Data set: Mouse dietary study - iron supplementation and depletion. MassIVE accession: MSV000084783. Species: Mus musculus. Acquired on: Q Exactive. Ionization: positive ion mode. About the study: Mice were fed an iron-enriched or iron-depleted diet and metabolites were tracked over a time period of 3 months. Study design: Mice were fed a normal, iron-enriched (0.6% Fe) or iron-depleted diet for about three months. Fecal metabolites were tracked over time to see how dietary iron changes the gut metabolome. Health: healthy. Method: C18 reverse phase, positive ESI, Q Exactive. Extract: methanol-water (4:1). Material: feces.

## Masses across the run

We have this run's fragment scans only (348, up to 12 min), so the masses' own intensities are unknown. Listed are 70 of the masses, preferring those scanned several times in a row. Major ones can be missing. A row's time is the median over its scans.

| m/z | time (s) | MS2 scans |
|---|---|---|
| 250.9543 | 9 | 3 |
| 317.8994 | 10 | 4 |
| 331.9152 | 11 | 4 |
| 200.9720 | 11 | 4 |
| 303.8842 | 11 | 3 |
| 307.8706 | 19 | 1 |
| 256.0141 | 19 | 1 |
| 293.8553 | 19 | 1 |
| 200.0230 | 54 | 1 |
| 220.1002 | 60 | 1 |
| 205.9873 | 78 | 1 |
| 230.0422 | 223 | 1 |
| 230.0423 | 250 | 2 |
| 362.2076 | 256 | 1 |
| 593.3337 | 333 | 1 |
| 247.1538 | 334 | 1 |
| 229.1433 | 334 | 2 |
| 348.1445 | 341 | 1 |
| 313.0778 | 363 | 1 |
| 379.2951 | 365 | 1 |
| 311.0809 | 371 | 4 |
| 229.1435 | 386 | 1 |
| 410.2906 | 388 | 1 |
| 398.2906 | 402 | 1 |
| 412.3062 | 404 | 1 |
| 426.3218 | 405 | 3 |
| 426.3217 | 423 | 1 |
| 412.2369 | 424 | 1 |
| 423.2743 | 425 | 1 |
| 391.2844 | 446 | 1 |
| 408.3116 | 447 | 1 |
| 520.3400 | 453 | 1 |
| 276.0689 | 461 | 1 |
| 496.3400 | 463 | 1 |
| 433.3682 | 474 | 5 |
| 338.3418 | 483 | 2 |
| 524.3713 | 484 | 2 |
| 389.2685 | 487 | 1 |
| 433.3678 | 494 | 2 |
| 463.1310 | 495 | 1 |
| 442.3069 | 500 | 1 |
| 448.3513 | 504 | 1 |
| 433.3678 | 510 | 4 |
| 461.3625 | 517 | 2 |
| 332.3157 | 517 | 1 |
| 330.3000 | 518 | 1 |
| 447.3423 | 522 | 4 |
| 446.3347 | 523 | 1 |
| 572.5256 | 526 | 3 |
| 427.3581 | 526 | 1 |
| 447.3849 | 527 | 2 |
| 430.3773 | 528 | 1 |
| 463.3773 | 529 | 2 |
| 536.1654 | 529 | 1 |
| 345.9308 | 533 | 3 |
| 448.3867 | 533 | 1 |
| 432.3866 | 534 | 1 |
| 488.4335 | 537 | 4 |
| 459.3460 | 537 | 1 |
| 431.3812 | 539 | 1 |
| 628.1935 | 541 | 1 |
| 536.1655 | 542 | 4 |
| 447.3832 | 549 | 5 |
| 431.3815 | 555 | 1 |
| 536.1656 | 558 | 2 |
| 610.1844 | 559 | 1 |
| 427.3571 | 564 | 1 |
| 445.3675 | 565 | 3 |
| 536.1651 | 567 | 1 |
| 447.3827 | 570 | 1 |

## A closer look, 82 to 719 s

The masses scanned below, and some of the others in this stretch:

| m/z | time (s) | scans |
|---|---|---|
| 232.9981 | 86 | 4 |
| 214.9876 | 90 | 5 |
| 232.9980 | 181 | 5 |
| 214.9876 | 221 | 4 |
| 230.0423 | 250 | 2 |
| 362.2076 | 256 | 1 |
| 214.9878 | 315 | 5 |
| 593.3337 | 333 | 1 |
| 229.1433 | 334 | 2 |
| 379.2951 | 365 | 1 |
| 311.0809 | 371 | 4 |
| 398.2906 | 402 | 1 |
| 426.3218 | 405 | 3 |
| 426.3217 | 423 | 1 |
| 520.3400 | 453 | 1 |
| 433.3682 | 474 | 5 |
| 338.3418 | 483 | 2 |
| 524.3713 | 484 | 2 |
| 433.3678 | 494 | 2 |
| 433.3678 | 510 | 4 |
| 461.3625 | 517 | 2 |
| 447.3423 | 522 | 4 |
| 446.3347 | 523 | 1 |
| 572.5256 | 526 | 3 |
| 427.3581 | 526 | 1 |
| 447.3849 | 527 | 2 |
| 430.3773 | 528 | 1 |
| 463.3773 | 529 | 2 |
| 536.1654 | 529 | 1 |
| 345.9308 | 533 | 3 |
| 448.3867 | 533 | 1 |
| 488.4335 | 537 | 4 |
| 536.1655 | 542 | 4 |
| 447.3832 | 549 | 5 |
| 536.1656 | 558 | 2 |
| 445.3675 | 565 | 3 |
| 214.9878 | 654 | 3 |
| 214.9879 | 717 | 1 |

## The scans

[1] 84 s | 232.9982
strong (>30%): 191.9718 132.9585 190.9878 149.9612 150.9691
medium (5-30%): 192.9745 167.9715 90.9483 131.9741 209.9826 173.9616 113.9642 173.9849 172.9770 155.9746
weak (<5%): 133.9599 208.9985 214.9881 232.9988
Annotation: Likely inorganic or metal-containing ion.

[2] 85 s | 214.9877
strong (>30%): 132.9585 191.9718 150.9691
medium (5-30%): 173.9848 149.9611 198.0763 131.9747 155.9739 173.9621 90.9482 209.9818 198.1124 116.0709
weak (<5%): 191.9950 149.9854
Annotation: Likely inorganic or metal-containing ion.

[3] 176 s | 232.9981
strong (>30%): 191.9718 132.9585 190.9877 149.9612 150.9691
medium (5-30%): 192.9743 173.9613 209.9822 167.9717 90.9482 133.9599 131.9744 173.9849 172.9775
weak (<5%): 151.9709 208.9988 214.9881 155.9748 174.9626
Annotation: Likely inorganic or metal-containing ion.

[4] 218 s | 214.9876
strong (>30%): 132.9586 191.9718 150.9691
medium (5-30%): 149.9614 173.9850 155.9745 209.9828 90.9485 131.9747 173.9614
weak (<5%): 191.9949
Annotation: Likely inorganic or metal-containing ion.

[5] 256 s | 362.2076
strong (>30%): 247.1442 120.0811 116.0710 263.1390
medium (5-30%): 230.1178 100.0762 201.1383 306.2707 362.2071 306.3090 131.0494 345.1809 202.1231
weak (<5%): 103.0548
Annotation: [M+H]+ of C19H27N3O4; a weak lead is Val-Phe-Pro, CC(C)C(N)C(=O)NC(Cc1ccccc1)C(=O)N1CCCC1C(=O)O or something close to it. Likely class: Carboxylic acids and derivatives.
Peak assignments: 362.2071: C19H28N3O4+ precursor; 263.1390: C14H19N2O3+ (C5H9NO lost); 247.1442: C14H19N2O2+; 230.1178: C14H16NO2+; 202.1231: C13H16NO+; 201.1383: C13H17N2+; 131.0494: C9H7O+; 120.0811: C8H10N+; 116.0710: C5H10NO2+; 100.0762: C5H10NO+

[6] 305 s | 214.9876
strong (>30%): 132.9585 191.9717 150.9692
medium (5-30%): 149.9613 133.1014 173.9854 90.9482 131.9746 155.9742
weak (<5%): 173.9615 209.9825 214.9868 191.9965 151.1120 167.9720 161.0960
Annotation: Likely inorganic or metal-containing ion.

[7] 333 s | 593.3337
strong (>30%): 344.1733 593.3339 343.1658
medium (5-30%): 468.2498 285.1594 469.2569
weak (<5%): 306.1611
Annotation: C33H45N4O6+; most likely C33H44N4O6 as [M+H]+. No structure assigned. Likely class: Tetrapyrroles and derivatives.
Ranked candidates for C33H44N4O6 [M+H]+: CCC1=C(C)C(Cc2[nH]c(C=C3N=C(CC4NC(=O)C(C)C4CC)C(C)=C3CCC(=O)O)c(CCC(=O)O)c2C)NC1=O (in silico) (16%); other (84%)
Peak assignments: 593.3339: C33H45N4O6+ precursor; 468.2498: C26H34N3O5+; 344.1733: C19H24N2O4+•; 343.1658: C19H23N2O4+; 306.1611: C19H20N3O+

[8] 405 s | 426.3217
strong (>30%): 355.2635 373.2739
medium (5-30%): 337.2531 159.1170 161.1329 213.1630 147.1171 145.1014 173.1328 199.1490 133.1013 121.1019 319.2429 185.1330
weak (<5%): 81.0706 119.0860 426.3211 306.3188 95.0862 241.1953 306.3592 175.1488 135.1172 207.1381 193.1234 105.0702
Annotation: Likely Muricholic acid, CC(CCC(=O)O)C1CCC2C3C(O)C(O)C4CC(O)CCC4(C)C3CCC12C (C24H40O5, [M+NH4]+). Likely class: Steroids and steroid derivatives.
Ranked candidates for C24H40O5 [M+NH4]+: Muricholic acid, CC(CCC(=O)O)C1CCC2C3C(O)C(O)C4CC(O)CCC4(C)C3CCC12C (73%); CC(CCC(=O)O)C1CCC2C3C(O)CC4CC(O)CCC4(C)C3C(O)CC12C (5%); other (22%)
Peak assignments: 426.3211: C24H44NO5+ precursor; 373.2739: C24H37O3+ (2 H2O + NH3 lost); 355.2635: C24H35O2+; 337.2531: C24H33O+; 199.1490: C15H19+; 185.1330: C14H17+; 173.1328: C13H17+; 161.1329: C12H17+; 159.1170: C12H15+; 147.1171: C11H15+; 145.1014: C11H13+; 133.1013: C10H13+; 121.1019: C9H13+; 119.0860: C9H11+; 95.0862: C7H11+; 81.0706: C6H9+

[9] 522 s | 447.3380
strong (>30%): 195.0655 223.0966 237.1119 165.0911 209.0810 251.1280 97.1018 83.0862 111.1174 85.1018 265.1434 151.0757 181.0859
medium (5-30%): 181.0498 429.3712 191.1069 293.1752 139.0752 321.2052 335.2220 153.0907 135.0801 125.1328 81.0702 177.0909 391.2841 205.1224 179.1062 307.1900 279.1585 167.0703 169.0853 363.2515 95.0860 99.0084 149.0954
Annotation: Not annotated.

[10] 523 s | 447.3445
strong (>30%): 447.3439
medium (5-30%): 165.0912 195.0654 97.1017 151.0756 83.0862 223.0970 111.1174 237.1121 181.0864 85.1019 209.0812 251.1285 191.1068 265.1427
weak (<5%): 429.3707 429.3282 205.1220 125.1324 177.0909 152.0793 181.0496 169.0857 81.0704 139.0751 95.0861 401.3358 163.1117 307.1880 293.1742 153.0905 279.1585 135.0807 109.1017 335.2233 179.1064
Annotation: No confident match or formula.

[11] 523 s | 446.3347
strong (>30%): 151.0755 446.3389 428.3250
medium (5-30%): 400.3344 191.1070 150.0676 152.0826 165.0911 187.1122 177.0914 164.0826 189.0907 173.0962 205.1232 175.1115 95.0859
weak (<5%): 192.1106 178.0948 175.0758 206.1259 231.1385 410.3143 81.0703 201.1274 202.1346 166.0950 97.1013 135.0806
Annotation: Precursor loses H2O to 428.3250.

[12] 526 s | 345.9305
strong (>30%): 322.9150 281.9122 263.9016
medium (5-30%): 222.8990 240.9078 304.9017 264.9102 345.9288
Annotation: Likely inorganic or metal-containing ion.

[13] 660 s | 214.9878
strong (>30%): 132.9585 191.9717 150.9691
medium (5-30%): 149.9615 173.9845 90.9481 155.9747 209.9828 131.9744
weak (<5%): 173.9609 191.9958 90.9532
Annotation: Likely inorganic or metal-containing ion.

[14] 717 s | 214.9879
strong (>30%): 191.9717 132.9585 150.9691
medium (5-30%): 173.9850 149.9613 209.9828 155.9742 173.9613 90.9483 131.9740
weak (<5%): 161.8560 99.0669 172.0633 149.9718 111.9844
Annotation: Likely inorganic or metal-containing ion.

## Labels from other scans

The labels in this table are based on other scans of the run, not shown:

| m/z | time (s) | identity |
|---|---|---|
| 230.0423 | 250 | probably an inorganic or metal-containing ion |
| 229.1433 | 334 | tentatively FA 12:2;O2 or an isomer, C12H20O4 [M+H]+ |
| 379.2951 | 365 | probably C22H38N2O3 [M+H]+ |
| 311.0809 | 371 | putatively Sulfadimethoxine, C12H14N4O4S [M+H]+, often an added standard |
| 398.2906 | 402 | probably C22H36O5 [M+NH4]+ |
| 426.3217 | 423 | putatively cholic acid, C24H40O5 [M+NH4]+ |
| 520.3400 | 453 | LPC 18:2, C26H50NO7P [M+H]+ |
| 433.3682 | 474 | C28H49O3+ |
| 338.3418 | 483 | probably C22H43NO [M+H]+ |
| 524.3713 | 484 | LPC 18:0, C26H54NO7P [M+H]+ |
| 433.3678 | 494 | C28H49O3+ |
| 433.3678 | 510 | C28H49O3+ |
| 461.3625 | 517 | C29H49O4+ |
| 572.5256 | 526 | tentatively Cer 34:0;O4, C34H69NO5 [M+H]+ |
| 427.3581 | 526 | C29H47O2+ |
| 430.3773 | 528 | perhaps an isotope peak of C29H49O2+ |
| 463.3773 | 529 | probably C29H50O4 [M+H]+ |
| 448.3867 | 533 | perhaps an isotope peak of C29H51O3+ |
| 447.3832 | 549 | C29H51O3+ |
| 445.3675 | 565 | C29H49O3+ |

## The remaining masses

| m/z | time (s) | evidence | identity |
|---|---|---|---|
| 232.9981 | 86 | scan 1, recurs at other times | probably an inorganic or metal-containing ion (perhaps background, or a peak's tail) |
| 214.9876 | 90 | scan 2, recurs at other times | probably an inorganic or metal-containing ion (perhaps background, or a peak's tail) |
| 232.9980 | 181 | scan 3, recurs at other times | probably an inorganic or metal-containing ion (perhaps background, or a peak's tail) |
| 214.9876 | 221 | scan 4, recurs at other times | probably an inorganic or metal-containing ion (perhaps background, or a peak's tail) |
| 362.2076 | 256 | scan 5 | tentatively Val-Phe-Pro or an isomer, C19H27N3O4 [M+H]+ |
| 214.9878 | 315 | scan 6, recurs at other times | probably an inorganic or metal-containing ion (perhaps background, or a peak's tail) |
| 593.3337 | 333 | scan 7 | probably C33H44N4O6 [M+H]+ |
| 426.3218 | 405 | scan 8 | likely Muricholic acid, C24H40O5 [M+NH4]+ |
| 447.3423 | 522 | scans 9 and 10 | unlabelled |
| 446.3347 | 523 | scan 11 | unlabelled |
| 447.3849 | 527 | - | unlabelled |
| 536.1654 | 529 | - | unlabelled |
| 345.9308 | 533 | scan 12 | probably an inorganic or metal-containing ion |
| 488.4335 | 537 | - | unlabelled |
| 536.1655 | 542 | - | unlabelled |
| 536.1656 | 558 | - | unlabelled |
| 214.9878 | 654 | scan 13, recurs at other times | probably an inorganic or metal-containing ion (perhaps background, or a peak's tail) |
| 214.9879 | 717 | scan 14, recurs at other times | probably an inorganic or metal-containing ion (perhaps background, or a peak's tail) |